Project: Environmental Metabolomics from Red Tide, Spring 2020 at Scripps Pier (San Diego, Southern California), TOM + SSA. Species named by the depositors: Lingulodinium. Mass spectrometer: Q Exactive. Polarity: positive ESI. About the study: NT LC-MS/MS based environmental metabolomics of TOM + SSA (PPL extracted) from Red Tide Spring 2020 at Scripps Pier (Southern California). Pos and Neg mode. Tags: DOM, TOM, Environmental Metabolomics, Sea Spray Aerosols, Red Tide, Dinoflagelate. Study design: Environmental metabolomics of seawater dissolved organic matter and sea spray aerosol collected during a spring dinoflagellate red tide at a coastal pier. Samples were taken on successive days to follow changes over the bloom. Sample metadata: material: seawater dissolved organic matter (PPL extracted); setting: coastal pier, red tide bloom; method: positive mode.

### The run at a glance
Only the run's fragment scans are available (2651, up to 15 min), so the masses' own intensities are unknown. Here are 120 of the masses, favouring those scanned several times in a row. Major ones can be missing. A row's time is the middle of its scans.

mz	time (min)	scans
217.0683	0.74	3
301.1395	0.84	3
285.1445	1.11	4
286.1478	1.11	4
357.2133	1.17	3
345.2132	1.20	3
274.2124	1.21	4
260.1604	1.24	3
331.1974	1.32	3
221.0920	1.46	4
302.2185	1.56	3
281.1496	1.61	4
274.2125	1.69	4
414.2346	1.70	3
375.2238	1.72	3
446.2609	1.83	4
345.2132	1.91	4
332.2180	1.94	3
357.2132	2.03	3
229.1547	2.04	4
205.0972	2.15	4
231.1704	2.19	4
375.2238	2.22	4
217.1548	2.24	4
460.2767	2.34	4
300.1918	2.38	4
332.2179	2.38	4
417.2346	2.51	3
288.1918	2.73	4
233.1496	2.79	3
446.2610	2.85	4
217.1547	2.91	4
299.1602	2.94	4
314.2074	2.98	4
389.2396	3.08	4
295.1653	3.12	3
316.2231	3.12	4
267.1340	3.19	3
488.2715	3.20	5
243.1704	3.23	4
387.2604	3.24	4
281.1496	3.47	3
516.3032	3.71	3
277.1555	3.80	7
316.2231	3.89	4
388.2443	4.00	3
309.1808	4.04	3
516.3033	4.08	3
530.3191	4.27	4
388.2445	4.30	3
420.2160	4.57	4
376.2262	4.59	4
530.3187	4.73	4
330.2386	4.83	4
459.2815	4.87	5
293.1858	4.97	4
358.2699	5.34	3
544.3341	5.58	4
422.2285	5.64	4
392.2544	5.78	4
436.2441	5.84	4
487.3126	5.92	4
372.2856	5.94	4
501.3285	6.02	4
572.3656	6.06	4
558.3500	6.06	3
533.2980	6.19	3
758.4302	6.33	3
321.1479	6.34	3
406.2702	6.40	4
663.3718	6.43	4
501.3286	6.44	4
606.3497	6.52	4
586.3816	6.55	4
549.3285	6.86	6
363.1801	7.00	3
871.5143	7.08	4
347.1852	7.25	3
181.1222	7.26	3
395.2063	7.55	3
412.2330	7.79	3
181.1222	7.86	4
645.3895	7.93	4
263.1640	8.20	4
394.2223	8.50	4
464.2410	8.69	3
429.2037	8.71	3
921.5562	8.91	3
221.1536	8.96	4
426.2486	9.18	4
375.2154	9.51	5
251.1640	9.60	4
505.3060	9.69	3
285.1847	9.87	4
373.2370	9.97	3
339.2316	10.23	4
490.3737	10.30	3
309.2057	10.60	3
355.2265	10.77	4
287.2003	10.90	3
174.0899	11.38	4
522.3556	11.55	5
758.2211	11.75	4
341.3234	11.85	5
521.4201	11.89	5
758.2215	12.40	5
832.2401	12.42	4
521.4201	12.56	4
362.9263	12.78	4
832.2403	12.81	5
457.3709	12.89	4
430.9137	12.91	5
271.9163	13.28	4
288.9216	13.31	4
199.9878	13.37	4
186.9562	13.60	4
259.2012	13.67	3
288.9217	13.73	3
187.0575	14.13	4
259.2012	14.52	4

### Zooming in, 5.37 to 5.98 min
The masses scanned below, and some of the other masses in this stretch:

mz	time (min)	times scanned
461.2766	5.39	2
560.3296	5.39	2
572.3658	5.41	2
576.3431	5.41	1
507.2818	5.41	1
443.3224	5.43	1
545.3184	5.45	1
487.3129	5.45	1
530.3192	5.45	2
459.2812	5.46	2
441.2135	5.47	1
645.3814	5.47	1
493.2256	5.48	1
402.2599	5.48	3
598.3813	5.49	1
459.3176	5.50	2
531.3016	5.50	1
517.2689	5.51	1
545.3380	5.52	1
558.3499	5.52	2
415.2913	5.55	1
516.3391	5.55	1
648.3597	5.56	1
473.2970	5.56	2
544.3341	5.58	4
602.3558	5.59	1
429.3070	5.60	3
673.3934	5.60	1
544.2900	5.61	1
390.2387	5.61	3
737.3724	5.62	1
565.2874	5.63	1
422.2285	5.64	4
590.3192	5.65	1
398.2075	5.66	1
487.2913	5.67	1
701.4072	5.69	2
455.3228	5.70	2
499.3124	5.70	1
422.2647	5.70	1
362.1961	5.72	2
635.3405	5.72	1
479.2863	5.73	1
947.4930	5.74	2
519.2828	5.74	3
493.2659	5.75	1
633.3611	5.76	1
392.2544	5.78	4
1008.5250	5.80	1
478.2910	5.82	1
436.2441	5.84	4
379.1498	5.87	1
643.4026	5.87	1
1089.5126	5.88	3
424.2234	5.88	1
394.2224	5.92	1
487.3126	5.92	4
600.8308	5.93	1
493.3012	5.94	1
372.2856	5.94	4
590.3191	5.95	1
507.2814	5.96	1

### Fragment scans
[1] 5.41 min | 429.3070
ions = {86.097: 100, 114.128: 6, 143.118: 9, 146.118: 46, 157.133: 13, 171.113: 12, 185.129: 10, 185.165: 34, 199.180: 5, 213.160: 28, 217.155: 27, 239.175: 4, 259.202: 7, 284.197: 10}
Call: Likely formula C21H40N4O5 ([M+H]+, ion C21H41N4O5+).
Peak formulas, by exact mass: 86.097 C5H12N+; 114.128 C7H16N+; 143.118 C7H15N2O+; 146.118 C7H16NO2+; 157.133 C8H17N2O+; 171.113 C8H15N2O2+; 185.129 C9H17N2O2+; 185.165 C10H21N2O+; 199.180 C11H23N2O+; 213.160 C11H21N2O2+; 217.155 C10H21N2O3+; 259.202 C13H27N2O3+; 284.197 C14H26N3O3+

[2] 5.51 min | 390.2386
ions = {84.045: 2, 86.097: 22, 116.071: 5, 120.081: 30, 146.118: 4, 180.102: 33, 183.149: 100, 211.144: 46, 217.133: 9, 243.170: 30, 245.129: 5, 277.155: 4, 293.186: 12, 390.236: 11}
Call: Likely formula C21H31N3O4 ([M+H]+, ion C21H32N3O4+).
Peak formulas, by exact mass: 86.097 C5H12N+; 116.071 C5H10NO2+; 146.118 C7H16NO2+; 180.102 C10H14NO2+; 183.149 C10H19N2O+; 211.144 C11H19N2O2+; 217.133 C13H17N2O+; 243.170 C12H23N2O3+; 245.129 C14H17N2O2+; 277.155 C15H21N2O3+; 293.186 C16H25N2O3+ (C5H7NO lost); 390.236 precursor

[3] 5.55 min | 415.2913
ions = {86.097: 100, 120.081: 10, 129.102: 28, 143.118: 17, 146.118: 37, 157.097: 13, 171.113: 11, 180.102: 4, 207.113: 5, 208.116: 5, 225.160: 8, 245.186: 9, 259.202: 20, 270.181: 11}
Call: Likely formula C20H38N4O5 ([M+H]+, ion C20H39N4O5+).
Peak formulas, by exact mass: 86.097 C5H12N+; 143.118 C7H15N2O+; 146.118 C7H16NO2+; 157.097 C7H13N2O2+; 171.113 C8H15N2O2+; 180.102 C10H14NO2+; 207.113 C11H15N2O2+; 225.160 C12H21N2O2+; 245.186 C12H25N2O3+; 259.202 C13H27N2O3+; 270.181 C13H24N3O3+

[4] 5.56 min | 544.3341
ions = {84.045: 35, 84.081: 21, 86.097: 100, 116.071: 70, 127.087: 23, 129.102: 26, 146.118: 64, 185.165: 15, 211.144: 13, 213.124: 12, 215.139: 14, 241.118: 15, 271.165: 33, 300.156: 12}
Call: Ion formula probably C25H46N5O8+.
Peak formulas, by exact mass: 84.045 C4H6NO+; 84.081 C5H10N+; 86.097 C5H12N+; 116.071 C5H10NO2+; 127.087 C6H11N2O+; 146.118 C7H16NO2+; 185.165 C10H21N2O+; 211.144 C11H19N2O2+; 213.124 C10H17N2O3+; 215.139 C10H19N2O3+; 241.118 C11H17N2O4+; 271.165 C13H23N2O4+; 300.156 C13H22N3O5+

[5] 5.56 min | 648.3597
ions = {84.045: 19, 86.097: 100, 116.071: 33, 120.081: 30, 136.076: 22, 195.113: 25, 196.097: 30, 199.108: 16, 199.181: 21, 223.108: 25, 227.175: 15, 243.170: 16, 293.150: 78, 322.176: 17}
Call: Fragments with one fitting formula: 136.076 C8H10NO+, 116.071 C5H10NO2+, 86.097 C5H12N+.

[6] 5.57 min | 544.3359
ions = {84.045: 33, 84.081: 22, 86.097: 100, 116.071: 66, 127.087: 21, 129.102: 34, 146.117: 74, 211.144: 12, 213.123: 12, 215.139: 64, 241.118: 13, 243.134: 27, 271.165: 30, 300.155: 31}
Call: Ion formula probably C25H46N5O8+.
Peak formulas, by exact mass: 84.045 C4H6NO+; 84.081 C5H10N+; 86.097 C5H12N+; 116.071 C5H10NO2+; 127.087 C6H11N2O+; 146.117 C7H16NO2+; 211.144 C11H19N2O2+; 213.123 C10H17N2O3+; 215.139 C10H19N2O3+; 241.118 C11H17N2O4+; 243.134 C11H19N2O4+; 271.165 C13H23N2O4+; 300.155 C13H22N3O5+

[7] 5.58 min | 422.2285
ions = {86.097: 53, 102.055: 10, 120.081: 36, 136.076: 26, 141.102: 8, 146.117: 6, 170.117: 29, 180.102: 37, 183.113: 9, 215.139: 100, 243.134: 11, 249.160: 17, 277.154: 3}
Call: Likely formula C21H31N3O6 ([M+H]+, ion C21H32N3O6+). Likely class: Polypeptides.
Peak formulas, by exact mass: 86.097 C5H12N+; 102.055 C4H8NO2+; 136.076 C8H10NO+; 141.102 C7H13N2O+; 146.117 C7H16NO2+; 170.117 C9H16NO2+; 180.102 C10H14NO2+; 183.113 C9H15N2O2+; 215.139 C10H19N2O3+; 243.134 C11H19N2O4+; 249.160 C14H21N2O2+

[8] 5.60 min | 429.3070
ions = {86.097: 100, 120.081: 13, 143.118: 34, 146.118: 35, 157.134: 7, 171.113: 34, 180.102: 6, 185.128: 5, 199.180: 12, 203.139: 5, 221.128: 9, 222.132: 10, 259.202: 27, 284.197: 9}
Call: Likely formula C21H40N4O5 ([M+H]+, ion C21H41N4O5+).
Peak formulas, by exact mass: 86.097 C5H12N+; 143.118 C7H15N2O+; 146.118 C7H16NO2+; 157.134 C8H17N2O+; 171.113 C8H15N2O2+; 180.102 C10H14NO2+; 185.128 C9H17N2O2+; 199.180 C11H23N2O+; 203.139 C9H19N2O3+; 221.128 C12H17N2O2+; 259.202 C13H27N2O3+; 284.197 C14H26N3O3+

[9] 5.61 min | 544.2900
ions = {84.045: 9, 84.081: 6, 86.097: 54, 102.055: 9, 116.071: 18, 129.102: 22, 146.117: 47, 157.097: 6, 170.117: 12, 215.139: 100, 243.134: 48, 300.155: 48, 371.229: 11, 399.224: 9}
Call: Fragments with one fitting formula: 170.117 C9H16NO2+, 157.097 C7H13N2O2+, 146.117 C7H16NO2+, 116.071 C5H10NO2+, 102.055 C4H8NO2+, 86.097 C5H12N+, 84.081 C5H10N+, 84.045 C4H6NO+.

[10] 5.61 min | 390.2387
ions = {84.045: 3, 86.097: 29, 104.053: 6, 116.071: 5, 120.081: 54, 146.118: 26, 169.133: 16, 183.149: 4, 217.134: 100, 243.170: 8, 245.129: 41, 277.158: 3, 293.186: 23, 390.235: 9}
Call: Likely formula C21H31N3O4 ([M+H]+, ion C21H32N3O4+). This scan alone may not settle the call.
Peak formulas, by exact mass: 86.097 C5H12N+; 116.071 C5H10NO2+; 146.118 C7H16NO2+; 169.133 C9H17N2O+; 183.149 C10H19N2O+; 217.134 C13H17N2O+; 243.170 C12H23N2O3+; 245.129 C14H17N2O2+; 293.186 C16H25N2O3+ (C5H7NO lost); 390.235 precursor

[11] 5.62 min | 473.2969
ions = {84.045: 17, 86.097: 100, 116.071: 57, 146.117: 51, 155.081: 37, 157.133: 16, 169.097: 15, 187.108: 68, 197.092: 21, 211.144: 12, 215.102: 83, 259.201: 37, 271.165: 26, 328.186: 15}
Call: Likely formula C22H40N4O7 ([M+H]+, ion C22H41N4O7+). Likely class: Polypeptides.
Peak formulas, by exact mass: 84.045 C4H6NO+; 86.097 C5H12N+; 116.071 C5H10NO2+; 146.117 C7H16NO2+; 155.081 C7H11N2O2+; 157.133 C8H17N2O+; 169.097 C8H13N2O2+; 187.108 C8H15N2O3+; 197.092 C9H13N2O3+; 211.144 C11H19N2O2+; 215.102 C9H15N2O4+; 259.201 C13H27N2O3+; 271.165 C13H23N2O4+; 328.186 C15H26N3O5+

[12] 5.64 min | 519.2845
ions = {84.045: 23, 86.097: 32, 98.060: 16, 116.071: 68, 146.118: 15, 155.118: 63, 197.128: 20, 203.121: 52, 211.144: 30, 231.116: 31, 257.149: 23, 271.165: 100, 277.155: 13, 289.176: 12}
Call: Fragments with one fitting formula: 155.118 C8H15N2O+, 146.118 C7H16NO2+, 116.071 C5H10NO2+, 98.060 C5H8NO+, 86.097 C5H12N+, 84.045 C4H6NO+.

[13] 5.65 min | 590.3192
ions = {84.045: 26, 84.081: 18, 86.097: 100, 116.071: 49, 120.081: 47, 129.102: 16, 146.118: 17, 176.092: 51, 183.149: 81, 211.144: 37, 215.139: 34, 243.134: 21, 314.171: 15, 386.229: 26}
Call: Fragments with one fitting formula: 146.118 C7H16NO2+, 116.071 C5H10NO2+, 86.097 C5H12N+, 84.081 C5H10N+, 84.045 C4H6NO+.

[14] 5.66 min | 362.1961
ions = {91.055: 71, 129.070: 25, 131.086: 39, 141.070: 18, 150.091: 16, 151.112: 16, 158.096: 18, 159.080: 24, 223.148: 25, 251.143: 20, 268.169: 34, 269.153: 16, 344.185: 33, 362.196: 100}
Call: The ion is C20H28NO5+.
Peak formulas, by exact mass: 91.055 C7H7+; 129.070 C10H9+; 131.086 C10H11+; 141.070 C11H9+; 150.091 C9H12NO+; 151.112 C10H15O+; 158.096 C11H12N+; 159.080 C11H11O+; 223.148 C17H19+; 251.143 C18H19O+; 268.169 C18H22NO+ (C2H6O4 lost); 269.153 C18H21O2+ (C2H7NO3 lost); 344.185 C20H26NO4+ (H2O lost); 362.196 precursor

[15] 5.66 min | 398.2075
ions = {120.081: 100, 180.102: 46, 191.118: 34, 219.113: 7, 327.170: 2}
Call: Likely formula C22H27N3O4 ([M+H]+, ion C22H28N3O4+).
Possible structures for C22H27N3O4 [M+H]+ (probability): COC(=O)C(Cc1ccccc1)NC(=O)C(Cc1ccccc1)NC(=O)C(C)N (in silico): 16%; COC(=O)C(Cc1ccccc1)NC(=O)C(C)NC(=O)C(N)Cc1ccccc1 (in silico): 5%; none of these: 79%
Peak formulas, by exact mass: 180.102 C10H14NO2+; 191.118 C11H15N2O+; 219.113 C12H15N2O2+

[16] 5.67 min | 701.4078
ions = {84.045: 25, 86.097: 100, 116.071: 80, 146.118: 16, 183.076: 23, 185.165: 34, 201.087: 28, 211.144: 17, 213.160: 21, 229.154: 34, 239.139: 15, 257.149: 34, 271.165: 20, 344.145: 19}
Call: Candidate ion formulas, none certain: C41H54FN4O5+, score 0.38. Fragments with one fitting formula: 146.118 C7H16NO2+, 116.071 C5H10NO2+, 86.097 C5H12N+, 84.045 C4H6NO+.

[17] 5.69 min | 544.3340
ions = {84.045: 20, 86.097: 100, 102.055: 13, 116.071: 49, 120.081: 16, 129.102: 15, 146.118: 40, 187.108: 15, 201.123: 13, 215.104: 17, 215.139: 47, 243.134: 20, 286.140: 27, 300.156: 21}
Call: Ion formula probably C25H46N5O8+.
Peak formulas, by exact mass: 84.045 C4H6NO+; 86.097 C5H12N+; 102.055 C4H8NO2+; 116.071 C5H10NO2+; 146.118 C7H16NO2+; 187.108 C8H15N2O3+; 201.123 C9H17N2O3+; 215.104 C9H15N2O4+; 215.139 C10H19N2O3+; 243.134 C11H19N2O4+; 286.140 C12H20N3O5+; 300.156 C13H22N3O5+

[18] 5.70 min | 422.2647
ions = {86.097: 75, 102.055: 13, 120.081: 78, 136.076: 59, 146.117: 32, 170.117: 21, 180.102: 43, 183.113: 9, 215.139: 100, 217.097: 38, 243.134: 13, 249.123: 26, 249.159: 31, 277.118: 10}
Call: Likely formula C22H35N3O5 ([M+H]+, ion C22H36N3O5+).
Peak formulas, by exact mass: 86.097 C5H12N+; 102.055 C4H8NO2+; 136.076 C8H10NO+; 146.117 C7H16NO2+; 170.117 C9H16NO2+; 180.102 C10H14NO2+; 183.113 C9H15N2O2+; 215.139 C10H19N2O3+; 217.097 C12H13N2O2+; 243.134 C11H19N2O4+; 249.123 C13H17N2O3+; 249.159 C14H21N2O2+; 277.118 C14H17N2O4+

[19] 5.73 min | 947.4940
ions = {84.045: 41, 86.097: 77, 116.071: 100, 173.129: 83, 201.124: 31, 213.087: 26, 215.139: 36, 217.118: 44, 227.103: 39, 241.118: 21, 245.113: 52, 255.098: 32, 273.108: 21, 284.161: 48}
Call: Fragments with one fitting formula: 173.129 C8H17N2O2+, 116.071 C5H10NO2+.

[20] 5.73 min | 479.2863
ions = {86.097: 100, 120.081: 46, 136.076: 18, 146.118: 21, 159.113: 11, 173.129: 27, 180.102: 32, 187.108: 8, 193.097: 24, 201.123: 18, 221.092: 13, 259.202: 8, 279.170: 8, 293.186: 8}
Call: Likely formula C24H38N4O6 ([M+H]+, ion C24H39N4O6+). Likely class: Polypeptides.
Peak formulas, by exact mass: 86.097 C5H12N+; 136.076 C8H10NO+; 146.118 C7H16NO2+; 159.113 C7H15N2O2+; 173.129 C8H17N2O2+; 180.102 C10H14NO2+; 187.108 C8H15N2O3+; 193.097 C10H13N2O2+; 201.123 C9H17N2O3+; 221.092 C11H13N2O3+; 259.202 C13H27N2O3+; 279.170 C15H23N2O3+; 293.186 C16H25N2O3+

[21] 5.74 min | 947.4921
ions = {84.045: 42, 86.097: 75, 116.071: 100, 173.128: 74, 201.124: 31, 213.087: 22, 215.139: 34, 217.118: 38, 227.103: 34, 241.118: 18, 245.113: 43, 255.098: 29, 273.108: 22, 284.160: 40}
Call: Fragments with one fitting formula: 173.128 C8H17N2O2+, 116.071 C5H10NO2+, 86.097 C5H12N+.

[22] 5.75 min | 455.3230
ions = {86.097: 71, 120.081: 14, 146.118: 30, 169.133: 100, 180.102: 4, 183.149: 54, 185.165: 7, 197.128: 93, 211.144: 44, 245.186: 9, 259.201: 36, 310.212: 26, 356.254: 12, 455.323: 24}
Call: Likely formula C23H42N4O5 ([M+H]+, ion C23H43N4O5+).
Peak formulas, by exact mass: 86.097 C5H12N+; 146.118 C7H16NO2+; 169.133 C9H17N2O+; 180.102 C10H14NO2+; 183.149 C10H19N2O+; 185.165 C10H21N2O+; 197.128 C10H17N2O2+; 211.144 C11H19N2O2+; 245.186 C12H25N2O3+; 259.201 C13H27N2O3+; 310.212 C16H28N3O3+; 356.254 C18H34N3O4+ (C5H9NO lost); 455.323 precursor

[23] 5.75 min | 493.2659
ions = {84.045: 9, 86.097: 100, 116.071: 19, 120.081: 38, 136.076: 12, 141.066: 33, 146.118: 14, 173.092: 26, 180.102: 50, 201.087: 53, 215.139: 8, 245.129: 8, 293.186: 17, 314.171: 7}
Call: Likely formula C24H36N4O7 ([M+H]+, ion C24H37N4O7+). Likely class: Polypeptides.
Peak formulas, by exact mass: 84.045 C4H6NO+; 86.097 C5H12N+; 116.071 C5H10NO2+; 136.076 C8H10NO+; 141.066 C6H9N2O2+; 146.118 C7H16NO2+; 173.092 C7H13N2O3+; 180.102 C10H14NO2+; 201.087 C8H13N2O4+; 215.139 C10H19N2O3+; 245.129 C14H17N2O2+; 293.186 C16H25N2O3+; 314.171 C14H24N3O5+

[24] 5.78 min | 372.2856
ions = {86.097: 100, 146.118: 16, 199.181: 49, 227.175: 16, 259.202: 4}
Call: Likely formula C19H37N3O4 ([M+H]+, ion C19H38N3O4+).
Peak formulas, by exact mass: 86.097 C5H12N+; 146.118 C7H16NO2+; 199.181 C11H23N2O+; 227.175 C12H23N2O2+; 259.202 C13H27N2O3+

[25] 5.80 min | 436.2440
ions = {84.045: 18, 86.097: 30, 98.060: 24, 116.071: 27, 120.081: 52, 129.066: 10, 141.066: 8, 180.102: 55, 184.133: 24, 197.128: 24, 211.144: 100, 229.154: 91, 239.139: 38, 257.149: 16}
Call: Likely formula C22H33N3O6 ([M+H]+, ion C22H34N3O6+). Likely class: Polypeptides.
Peak formulas, by exact mass: 84.045 C4H6NO+; 86.097 C5H12N+; 98.060 C5H8NO+; 116.071 C5H10NO2+; 129.066 C5H9N2O2+; 141.066 C6H9N2O2+; 180.102 C10H14NO2+; 184.133 C10H18NO2+; 197.128 C10H17N2O2+; 211.144 C11H19N2O2+; 229.154 C11H21N2O3+; 239.139 C12H19N2O3+; 257.149 C12H21N2O4+

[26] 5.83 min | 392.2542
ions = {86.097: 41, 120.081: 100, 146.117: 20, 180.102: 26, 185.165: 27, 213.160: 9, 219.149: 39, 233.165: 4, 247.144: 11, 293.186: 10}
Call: Likely formula C21H33N3O4 ([M+H]+, ion C21H34N3O4+). Likely class: Polypeptides.
Peak formulas, by exact mass: 86.097 C5H12N+; 146.117 C7H16NO2+; 180.102 C10H14NO2+; 185.165 C10H21N2O+; 213.160 C11H21N2O2+; 219.149 C13H19N2O+; 233.165 C14H21N2O+; 247.144 C14H19N2O2+; 293.186 C16H25N2O3+ (C5H9NO lost)

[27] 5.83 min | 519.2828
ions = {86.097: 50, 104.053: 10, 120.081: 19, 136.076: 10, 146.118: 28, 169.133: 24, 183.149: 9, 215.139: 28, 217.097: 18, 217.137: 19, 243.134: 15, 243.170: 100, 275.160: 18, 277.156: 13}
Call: Fragments with one fitting formula: 169.133 C9H17N2O+, 146.118 C7H16NO2+, 136.076 C8H10NO+, 86.097 C5H12N+.

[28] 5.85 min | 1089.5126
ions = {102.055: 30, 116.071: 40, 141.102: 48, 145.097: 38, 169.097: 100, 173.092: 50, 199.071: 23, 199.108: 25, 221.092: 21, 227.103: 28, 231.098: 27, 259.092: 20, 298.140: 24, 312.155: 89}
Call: Fragments with one fitting formula: 173.092 C7H13N2O3+, 169.097 C8H13N2O2+, 145.097 C6H13N2O2+, 141.102 C7H13N2O+, 116.071 C5H10NO2+, 102.055 C4H8NO2+.

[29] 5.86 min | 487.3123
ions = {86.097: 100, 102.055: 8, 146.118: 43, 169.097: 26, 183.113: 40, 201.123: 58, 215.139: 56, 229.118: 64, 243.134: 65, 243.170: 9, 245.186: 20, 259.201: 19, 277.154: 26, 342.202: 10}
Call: Likely formula C23H42N4O7 ([M+H]+, ion C23H43N4O7+). Likely class: Polypeptides.
Peak formulas, by exact mass: 86.097 C5H12N+; 102.055 C4H8NO2+; 146.118 C7H16NO2+; 169.097 C8H13N2O2+; 183.113 C9H15N2O2+; 201.123 C9H17N2O3+; 215.139 C10H19N2O3+; 229.118 C10H17N2O4+; 243.134 C11H19N2O4+; 243.170 C12H23N2O3+; 245.186 C12H25N2O3+; 259.201 C13H27N2O3+; 342.202 C16H28N3O5+

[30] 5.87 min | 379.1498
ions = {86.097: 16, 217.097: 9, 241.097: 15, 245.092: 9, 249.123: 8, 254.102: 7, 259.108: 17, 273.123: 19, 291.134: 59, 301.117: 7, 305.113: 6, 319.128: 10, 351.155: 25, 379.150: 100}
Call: Ion formula probably C18H23N2O7+.
Peak formulas, by exact mass: 86.097 C5H12N+; 217.097 C12H13N2O2+; 241.097 C14H13N2O2+; 245.092 C13H13N2O3+; 249.123 C13H17N2O3+; 254.102 C12H16NO5+; 259.108 C14H15N2O3+; 273.123 C15H17N2O3+; 291.134 C15H19N2O4+ (C3H4O3 lost); 305.113 C15H17N2O5+ (C3H6O2 lost); 319.128 C16H19N2O5+ (C2H4O2 lost); 351.155 C17H23N2O6+ (CO lost); 379.150 precursor

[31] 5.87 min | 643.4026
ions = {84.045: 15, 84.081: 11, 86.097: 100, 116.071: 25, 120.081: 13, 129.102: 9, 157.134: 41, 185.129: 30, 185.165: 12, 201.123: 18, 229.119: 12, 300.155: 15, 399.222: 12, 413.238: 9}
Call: Likely formula C30H54N6O9 ([M+H]+, ion C30H55N6O9+).
Peak formulas, by exact mass: 84.045 C4H6NO+; 84.081 C5H10N+; 86.097 C5H12N+; 116.071 C5H10NO2+; 157.134 C8H17N2O+; 185.129 C9H17N2O2+; 185.165 C10H21N2O+; 201.123 C9H17N2O3+; 229.119 C10H17N2O4+; 300.155 C13H22N3O5+; 413.238 C19H33N4O6+

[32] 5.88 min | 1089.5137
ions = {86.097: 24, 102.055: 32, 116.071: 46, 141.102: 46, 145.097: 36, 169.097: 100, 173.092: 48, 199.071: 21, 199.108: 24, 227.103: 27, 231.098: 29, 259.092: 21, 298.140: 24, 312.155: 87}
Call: Fragments with one fitting formula: 173.092 C7H13N2O3+, 169.097 C8H13N2O2+, 145.097 C6H13N2O2+, 141.102 C7H13N2O+, 116.071 C5H10NO2+, 102.055 C4H8NO2+, 86.097 C5H12N+.

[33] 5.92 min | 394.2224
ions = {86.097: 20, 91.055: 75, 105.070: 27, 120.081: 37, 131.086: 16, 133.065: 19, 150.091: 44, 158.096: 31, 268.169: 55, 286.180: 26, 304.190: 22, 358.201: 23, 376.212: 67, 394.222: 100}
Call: Likely formula C21H31NO6 ([M+H]+, ion C21H32NO6+).
Peak formulas, by exact mass: 86.097 C5H12N+; 91.055 C7H7+; 105.070 C8H9+; 131.086 C10H11+; 133.065 C9H9O+; 150.091 C9H12NO+; 158.096 C11H12N+; 268.169 C18H22NO+; 286.180 C18H24NO2+; 304.190 C18H26NO3+ (C3H6O3 lost); 358.201 C21H28NO4+ (2 H2O lost); 376.212 C21H30NO5+ (H2O lost); 394.222 precursor

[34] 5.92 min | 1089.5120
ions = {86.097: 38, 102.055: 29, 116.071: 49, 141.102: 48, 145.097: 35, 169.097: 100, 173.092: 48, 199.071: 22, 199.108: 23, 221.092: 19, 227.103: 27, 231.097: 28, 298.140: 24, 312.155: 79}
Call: Fragments with one fitting formula: 173.092 C7H13N2O3+, 169.097 C8H13N2O2+, 145.097 C6H13N2O2+, 141.102 C7H13N2O+, 116.071 C5H10NO2+, 102.055 C4H8NO2+, 86.097 C5H12N+.

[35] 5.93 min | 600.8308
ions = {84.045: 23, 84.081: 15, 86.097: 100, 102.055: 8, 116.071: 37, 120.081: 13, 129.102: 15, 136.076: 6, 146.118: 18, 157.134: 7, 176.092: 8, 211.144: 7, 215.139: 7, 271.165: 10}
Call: Fragments with one fitting formula: 157.134 C8H17N2O+, 146.118 C7H16NO2+, 136.076 C8H10NO+, 116.071 C5H10NO2+, 102.055 C4H8NO2+, 86.097 C5H12N+.

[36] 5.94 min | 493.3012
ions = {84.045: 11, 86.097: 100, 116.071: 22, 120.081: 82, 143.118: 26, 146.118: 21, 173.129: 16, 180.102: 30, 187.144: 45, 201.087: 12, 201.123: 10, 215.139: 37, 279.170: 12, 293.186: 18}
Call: Likely formula C25H40N4O6 ([M+H]+, ion C25H41N4O6+).
Peak formulas, by exact mass: 84.045 C4H6NO+; 86.097 C5H12N+; 116.071 C5H10NO2+; 143.118 C7H15N2O+; 146.118 C7H16NO2+; 173.129 C8H17N2O2+; 180.102 C10H14NO2+; 187.144 C9H19N2O2+; 201.087 C8H13N2O4+; 201.123 C9H17N2O3+; 215.139 C10H19N2O3+; 279.170 C15H23N2O3+; 293.186 C16H25N2O3+

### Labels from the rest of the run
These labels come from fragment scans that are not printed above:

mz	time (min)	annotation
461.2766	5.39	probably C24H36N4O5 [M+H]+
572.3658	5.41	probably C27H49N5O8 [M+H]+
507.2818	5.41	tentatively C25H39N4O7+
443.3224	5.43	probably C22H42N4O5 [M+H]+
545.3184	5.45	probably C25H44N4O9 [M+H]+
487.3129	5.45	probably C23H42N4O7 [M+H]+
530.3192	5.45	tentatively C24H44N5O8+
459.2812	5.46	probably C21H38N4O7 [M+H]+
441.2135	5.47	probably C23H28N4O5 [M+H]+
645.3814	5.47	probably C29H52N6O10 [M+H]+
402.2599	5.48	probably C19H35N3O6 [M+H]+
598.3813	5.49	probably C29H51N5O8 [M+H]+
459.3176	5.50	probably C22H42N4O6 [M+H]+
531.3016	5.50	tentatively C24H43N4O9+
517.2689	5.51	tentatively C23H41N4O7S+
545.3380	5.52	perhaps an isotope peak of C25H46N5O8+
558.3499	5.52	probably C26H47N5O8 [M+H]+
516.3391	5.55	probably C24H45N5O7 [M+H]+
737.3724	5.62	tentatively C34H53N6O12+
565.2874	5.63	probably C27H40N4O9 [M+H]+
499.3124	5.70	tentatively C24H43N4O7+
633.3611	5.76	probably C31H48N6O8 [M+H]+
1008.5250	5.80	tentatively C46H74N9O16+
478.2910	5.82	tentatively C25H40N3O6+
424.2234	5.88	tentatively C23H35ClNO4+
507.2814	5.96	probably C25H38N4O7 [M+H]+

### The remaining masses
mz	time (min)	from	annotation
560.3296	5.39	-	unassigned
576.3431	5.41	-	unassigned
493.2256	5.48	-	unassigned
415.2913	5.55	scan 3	probably C20H38N4O5 [M+H]+
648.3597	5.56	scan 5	unassigned
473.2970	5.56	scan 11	probably C22H40N4O7 [M+H]+
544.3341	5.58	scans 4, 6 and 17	tentatively C25H46N5O8+
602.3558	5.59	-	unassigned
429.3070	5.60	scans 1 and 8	probably C21H40N4O5 [M+H]+
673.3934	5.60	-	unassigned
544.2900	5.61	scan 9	unassigned
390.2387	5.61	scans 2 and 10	probably C21H31N3O4 [M+H]+
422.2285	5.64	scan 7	probably C21H31N3O6 [M+H]+
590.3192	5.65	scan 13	unassigned
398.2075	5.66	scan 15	probably C22H27N3O4 [M+H]+
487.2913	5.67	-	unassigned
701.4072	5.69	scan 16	unassigned
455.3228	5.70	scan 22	probably C23H42N4O5 [M+H]+
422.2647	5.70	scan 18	probably C22H35N3O5 [M+H]+
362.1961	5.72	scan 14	C20H28NO5+
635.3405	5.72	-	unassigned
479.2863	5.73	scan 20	probably C24H38N4O6 [M+H]+
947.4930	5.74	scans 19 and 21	unassigned
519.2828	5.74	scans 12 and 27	unassigned
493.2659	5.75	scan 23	probably C24H36N4O7 [M+H]+
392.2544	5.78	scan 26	probably C21H33N3O4 [M+H]+
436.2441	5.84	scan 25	probably C22H33N3O6 [M+H]+
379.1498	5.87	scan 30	tentatively C18H23N2O7+
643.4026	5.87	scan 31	probably C30H54N6O9 [M+H]+
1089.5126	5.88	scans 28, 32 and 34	unassigned
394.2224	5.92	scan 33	probably C21H31NO6 [M+H]+
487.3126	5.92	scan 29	probably C23H42N4O7 [M+H]+
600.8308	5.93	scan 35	unassigned
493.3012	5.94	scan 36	probably C25H40N4O6 [M+H]+
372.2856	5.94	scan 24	probably C19H37N3O4 [M+H]+
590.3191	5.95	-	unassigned